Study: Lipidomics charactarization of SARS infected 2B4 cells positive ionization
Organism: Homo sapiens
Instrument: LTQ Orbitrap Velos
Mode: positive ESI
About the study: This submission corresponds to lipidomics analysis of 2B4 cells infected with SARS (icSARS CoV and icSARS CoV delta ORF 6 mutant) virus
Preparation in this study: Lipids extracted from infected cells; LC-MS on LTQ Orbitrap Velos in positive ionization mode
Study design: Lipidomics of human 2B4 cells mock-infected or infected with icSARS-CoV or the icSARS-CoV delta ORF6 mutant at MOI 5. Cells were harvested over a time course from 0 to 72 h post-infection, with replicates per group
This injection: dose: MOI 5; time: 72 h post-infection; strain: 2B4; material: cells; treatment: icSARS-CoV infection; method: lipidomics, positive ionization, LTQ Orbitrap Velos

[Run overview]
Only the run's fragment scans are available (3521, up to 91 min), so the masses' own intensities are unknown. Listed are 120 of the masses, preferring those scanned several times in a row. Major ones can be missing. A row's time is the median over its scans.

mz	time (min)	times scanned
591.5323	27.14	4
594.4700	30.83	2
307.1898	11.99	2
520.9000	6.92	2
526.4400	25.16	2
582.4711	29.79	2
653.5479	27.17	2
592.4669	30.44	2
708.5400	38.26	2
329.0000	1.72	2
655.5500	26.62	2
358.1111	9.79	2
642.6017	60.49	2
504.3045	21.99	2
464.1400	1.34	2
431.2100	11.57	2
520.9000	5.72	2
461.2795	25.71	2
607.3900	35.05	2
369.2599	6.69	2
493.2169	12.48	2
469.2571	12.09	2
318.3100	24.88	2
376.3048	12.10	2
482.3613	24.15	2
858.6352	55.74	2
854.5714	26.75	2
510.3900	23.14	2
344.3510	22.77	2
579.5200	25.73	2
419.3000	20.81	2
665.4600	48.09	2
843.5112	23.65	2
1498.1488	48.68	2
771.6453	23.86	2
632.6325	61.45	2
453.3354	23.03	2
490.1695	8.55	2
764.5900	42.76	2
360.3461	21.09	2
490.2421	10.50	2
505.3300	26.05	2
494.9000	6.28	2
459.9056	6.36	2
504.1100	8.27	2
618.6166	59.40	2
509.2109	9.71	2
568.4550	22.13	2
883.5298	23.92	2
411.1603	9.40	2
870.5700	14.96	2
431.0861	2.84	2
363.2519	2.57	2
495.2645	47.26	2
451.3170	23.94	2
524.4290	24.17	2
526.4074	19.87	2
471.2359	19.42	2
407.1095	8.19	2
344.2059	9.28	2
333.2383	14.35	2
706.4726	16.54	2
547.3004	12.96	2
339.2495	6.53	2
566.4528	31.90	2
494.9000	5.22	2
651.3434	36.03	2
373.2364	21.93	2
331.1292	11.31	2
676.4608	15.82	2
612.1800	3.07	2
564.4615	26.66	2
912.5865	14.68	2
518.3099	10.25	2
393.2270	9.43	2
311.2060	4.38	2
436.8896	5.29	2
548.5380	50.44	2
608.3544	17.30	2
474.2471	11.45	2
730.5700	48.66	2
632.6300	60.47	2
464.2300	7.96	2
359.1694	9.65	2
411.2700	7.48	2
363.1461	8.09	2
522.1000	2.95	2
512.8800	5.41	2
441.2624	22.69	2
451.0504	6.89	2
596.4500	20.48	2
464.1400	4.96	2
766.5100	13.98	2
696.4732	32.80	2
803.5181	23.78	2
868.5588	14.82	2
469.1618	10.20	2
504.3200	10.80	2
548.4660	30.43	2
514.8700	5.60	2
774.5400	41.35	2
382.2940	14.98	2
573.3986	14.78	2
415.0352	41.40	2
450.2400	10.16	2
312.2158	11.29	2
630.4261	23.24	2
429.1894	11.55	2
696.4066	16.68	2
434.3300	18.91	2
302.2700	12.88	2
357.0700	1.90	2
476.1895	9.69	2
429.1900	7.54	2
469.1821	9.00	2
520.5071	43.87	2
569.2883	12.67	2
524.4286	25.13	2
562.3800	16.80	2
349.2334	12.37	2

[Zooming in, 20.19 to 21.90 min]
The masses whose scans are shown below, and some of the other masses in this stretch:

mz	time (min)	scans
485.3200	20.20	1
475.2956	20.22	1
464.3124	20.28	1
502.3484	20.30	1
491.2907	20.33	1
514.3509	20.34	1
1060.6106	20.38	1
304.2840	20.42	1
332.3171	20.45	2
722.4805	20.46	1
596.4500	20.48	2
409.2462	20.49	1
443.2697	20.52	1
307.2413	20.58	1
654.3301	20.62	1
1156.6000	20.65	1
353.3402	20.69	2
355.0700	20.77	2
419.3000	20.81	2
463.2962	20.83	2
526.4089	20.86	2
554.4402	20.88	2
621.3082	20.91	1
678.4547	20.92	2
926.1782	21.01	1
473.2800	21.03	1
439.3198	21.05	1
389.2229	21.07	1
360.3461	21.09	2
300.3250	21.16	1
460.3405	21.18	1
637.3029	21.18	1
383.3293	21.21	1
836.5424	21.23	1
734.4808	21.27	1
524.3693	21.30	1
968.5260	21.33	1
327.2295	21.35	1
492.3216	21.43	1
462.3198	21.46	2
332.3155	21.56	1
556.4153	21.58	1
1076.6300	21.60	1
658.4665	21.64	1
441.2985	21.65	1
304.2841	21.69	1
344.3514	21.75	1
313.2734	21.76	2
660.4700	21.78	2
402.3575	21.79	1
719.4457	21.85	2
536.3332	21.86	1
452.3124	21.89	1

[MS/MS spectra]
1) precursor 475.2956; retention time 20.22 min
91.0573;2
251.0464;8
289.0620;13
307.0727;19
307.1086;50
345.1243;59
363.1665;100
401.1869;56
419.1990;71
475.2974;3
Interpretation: Tentative composition C28H44O4P+. Much of the strong signal is not assigned to this ion.

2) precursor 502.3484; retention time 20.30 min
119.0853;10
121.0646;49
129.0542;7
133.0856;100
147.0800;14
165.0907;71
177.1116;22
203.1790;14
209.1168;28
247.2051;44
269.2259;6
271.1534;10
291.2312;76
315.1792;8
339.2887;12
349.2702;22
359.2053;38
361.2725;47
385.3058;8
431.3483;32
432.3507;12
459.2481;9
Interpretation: By mass alone: 119.0853 C9H11+. No confident formula. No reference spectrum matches.

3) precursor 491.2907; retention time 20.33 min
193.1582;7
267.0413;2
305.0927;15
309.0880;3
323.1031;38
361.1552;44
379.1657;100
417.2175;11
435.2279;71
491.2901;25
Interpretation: C28H44O5P+; most likely C28H43O5P as [M+H]+. No structure assigned.
Peak assignments: 491.2901: precursor; 435.2279: C24H36O5P+ (loss of C4H8); 417.2175: C24H34O4P+ (loss of C4H10O); 379.1657: C20H28O5P+; 361.1552: C20H26O4P+; 323.1031: C16H20O5P+; 305.0927: C16H18O4P+; 193.1582: C13H21O+

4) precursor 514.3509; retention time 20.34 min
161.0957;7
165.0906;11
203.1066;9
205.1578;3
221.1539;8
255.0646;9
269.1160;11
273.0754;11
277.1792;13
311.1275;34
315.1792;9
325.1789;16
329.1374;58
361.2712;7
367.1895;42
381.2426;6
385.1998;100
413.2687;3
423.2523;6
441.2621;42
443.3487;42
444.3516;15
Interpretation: C31H48NO5+; most likely C31H44O5 as [M+NH4]+. No structure assigned.
Peak assignments: 443.3487: C29H47O3+ (loss of C2HNO2); 441.2621: C27H37O5+ (loss of C4H11N); 385.1998: C23H29O5+; 381.2426: C25H33O3+; 361.2712: C23H37O3+; 329.1374: C19H21O5+; 325.1789: C21H25O3+; 277.1792: C17H25O3+; 273.0754: C15H13O5+; 269.1160: C17H17O3+; 255.0646: C15H11O4+; 221.1539: C14H21O2+; 203.1066: C13H15O2+; 165.0906: C10H13O2+; 161.0957: C11H13O+

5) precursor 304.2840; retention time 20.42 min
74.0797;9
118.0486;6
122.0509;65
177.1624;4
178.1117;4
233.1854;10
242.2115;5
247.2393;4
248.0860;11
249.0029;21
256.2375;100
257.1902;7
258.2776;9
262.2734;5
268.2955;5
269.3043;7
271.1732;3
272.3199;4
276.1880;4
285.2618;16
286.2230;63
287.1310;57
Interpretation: Tentative composition C17H38NO3+. Much of the strong signal is not assigned to this ion.

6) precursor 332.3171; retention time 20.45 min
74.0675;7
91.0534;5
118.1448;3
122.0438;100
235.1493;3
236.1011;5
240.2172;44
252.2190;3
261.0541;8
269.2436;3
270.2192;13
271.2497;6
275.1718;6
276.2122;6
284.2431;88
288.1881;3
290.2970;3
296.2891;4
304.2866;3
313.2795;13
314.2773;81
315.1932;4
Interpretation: Tentative composition C19H42NO3+. This scan alone may not settle the call.

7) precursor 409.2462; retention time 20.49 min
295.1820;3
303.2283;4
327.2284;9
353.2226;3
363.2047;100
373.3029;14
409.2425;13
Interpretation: Tentative composition C25H33N2O3+. This scan alone may not settle the call.
Peak assignments: 363.2047: C23H27N2O2+ (loss of C2H6O)

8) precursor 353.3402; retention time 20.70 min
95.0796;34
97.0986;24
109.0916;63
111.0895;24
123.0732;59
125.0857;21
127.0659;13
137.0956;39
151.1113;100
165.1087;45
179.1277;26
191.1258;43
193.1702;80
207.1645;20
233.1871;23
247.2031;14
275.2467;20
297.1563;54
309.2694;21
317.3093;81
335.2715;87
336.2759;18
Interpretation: The ion is C23H45O2+. This scan alone may not settle the call. Much of the strong signal is not assigned to this ion.

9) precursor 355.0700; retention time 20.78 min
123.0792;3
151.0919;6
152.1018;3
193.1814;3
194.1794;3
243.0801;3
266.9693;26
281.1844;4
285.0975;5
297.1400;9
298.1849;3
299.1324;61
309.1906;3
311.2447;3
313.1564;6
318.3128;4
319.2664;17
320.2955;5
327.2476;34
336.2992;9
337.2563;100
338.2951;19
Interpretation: Likely siloxane background ion. This scan alone may not settle the call.

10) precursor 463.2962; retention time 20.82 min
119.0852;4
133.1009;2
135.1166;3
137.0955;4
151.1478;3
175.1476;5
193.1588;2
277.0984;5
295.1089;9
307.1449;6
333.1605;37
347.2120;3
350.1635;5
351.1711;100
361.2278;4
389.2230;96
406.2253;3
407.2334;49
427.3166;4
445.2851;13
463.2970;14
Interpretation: Precursor loses H2O to 445.2851, C4H8 to 407.2334. Candidate ion formulas, none certain: C27H44O4P+ 0.46. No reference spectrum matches.

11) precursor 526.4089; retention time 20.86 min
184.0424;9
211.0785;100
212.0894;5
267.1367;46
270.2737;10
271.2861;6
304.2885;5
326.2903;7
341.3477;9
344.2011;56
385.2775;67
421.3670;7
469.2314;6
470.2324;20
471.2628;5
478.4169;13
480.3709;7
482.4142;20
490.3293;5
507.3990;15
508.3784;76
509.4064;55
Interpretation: Tentative composition C30H56NO6+. This scan alone may not settle the call.

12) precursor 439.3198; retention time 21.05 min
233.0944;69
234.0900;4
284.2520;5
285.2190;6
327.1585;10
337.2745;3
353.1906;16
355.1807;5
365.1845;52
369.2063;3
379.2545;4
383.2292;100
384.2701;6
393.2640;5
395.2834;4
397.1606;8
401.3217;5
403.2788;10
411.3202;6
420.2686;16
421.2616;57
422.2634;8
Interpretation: Tentative composition C29H43O3+. This scan alone may not settle the call. Much of the strong signal is not assigned to this ion.

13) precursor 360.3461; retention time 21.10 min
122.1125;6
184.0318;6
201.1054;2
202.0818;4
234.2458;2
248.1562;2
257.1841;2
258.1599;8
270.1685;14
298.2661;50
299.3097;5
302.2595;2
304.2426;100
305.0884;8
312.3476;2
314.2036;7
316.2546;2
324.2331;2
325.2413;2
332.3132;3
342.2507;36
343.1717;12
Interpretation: Tentative composition C21H46NO3+. This scan alone may not settle the call. Much of the strong signal is not assigned to this ion.

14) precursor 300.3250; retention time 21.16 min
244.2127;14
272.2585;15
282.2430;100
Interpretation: The ion is C19H42NO+. This scan alone may not settle the call. Much of the strong signal is not assigned to this ion.

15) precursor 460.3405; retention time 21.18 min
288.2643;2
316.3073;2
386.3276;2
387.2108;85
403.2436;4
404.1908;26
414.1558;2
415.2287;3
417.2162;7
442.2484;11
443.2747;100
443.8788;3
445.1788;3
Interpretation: Tentative composition C28H46NO4+. This scan alone may not settle the call. Much of the strong signal is not assigned to this ion.

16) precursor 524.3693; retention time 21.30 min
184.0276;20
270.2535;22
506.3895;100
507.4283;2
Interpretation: The ion is C26H55NO7P+. Much of the strong signal is not assigned to this ion.

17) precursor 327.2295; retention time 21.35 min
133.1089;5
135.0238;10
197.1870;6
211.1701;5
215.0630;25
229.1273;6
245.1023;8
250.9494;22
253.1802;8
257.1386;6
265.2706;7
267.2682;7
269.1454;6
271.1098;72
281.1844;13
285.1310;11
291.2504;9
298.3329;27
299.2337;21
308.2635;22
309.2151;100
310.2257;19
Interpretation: Tentative composition C22H31O2+. This scan alone may not settle the call.

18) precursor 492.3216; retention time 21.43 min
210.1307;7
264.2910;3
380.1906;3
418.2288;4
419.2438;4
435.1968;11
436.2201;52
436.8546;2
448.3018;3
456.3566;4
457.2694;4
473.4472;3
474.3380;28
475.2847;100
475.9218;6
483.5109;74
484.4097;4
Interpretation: Tentative composition C28H47NO4P+. Another ion of the same compound would help confirm this. Much of the strong signal is not assigned to this ion.

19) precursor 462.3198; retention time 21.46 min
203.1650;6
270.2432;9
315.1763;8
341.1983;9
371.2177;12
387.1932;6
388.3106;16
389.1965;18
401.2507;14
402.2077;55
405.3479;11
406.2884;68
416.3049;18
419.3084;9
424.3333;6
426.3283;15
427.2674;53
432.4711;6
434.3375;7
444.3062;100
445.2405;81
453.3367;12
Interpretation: Tentative composition C27H44NO5+. Much of the strong signal is not assigned to this ion.

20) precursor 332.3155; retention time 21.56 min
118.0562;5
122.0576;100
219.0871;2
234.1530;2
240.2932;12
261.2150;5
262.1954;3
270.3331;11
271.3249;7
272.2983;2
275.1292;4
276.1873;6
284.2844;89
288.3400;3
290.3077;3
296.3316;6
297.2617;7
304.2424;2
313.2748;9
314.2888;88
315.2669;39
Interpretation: Tentative composition C19H42NO3+. This scan alone may not settle the call. Much of the strong signal is not assigned to this ion.

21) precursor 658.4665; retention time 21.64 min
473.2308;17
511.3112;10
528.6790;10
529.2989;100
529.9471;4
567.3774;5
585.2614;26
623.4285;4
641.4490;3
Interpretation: Tentative composition C39H64NO7+. This scan alone may not settle the call.

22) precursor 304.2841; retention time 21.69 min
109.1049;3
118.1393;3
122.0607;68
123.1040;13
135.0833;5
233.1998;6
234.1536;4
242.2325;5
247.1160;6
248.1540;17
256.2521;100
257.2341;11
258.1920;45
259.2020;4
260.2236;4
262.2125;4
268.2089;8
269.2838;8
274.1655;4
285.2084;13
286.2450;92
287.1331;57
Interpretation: The ion is C17H38NO3+. This scan alone may not settle the call. Much of the strong signal is not assigned to this ion.

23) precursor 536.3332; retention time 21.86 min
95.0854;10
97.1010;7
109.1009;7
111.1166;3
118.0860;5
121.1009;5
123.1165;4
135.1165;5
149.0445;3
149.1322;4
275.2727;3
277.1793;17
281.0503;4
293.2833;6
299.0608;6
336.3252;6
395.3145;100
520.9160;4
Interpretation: The ion is C26H51NO8P+. Likely class: Glycerophospholipids.
Peak assignments: 395.3145: C24H43O4+; 336.3252: C22H42NO+; 293.2833: C20H37O+; 277.1793: C17H25O3+; 135.1165: C10H15+; 121.1009: C9H13+; 118.0860: C5H12NO2+; 109.1009: C8H13+; 97.1010: C7H13+; 95.0854: C7H11+

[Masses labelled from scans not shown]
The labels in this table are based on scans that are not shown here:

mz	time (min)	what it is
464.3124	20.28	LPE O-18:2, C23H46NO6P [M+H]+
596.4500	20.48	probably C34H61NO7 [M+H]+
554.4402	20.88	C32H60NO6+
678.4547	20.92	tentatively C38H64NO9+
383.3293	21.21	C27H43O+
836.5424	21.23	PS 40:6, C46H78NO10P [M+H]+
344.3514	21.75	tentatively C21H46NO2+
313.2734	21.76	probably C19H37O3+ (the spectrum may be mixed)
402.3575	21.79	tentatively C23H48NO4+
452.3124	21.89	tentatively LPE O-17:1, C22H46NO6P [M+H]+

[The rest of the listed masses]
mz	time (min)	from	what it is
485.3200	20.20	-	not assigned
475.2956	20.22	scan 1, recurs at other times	tentatively C28H44O4P+ (the spectrum may be mixed) (perhaps background, or a peak's tail)
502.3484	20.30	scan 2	not assigned
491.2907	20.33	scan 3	probably C28H43O5P [M+H]+
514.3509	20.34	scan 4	probably C31H44O5 [M+NH4]+
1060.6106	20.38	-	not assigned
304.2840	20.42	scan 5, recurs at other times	tentatively C17H38NO3+ (the spectrum may be mixed) (perhaps background, or a peak's tail)
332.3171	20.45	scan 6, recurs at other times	tentatively C19H42NO3+ (perhaps background, or a peak's tail)
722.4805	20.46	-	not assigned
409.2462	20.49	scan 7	tentatively C25H33N2O3+
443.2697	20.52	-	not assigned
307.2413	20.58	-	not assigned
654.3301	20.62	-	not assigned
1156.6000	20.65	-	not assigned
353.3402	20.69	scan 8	probably C23H45O2+ (the spectrum may be mixed)
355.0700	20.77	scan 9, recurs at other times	probably a siloxane background ion (perhaps background, or a peak's tail)
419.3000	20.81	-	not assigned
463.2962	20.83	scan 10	not assigned
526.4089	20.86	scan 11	tentatively C30H56NO6+
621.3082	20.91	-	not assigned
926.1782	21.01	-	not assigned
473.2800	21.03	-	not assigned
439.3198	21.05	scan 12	tentatively C29H43O3+ (the spectrum may be mixed)
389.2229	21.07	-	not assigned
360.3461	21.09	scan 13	tentatively C21H46NO3+ (the spectrum may be mixed)
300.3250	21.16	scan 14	probably C19H42NO+ (the spectrum may be mixed)
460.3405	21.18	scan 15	tentatively C28H46NO4+ (the spectrum may be mixed)
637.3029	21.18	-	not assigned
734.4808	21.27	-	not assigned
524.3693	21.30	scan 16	probably C26H55NO7P+ (the spectrum may be mixed)
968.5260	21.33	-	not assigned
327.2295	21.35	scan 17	tentatively C22H31O2+
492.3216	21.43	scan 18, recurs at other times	tentatively C28H47NO4P+ (the spectrum may be mixed) (perhaps background, or a peak's tail)
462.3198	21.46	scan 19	tentatively C27H44NO5+ (the spectrum may be mixed)
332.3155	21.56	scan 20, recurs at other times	tentatively C19H42NO3+ (the spectrum may be mixed) (perhaps background, or a peak's tail)
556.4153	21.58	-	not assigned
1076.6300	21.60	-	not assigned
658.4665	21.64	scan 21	tentatively C39H64NO7+
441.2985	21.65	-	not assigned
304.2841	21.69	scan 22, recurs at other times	probably C17H38NO3+ (the spectrum may be mixed) (perhaps background, or a peak's tail)
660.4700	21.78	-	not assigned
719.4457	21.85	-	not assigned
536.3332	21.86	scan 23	C26H51NO8P+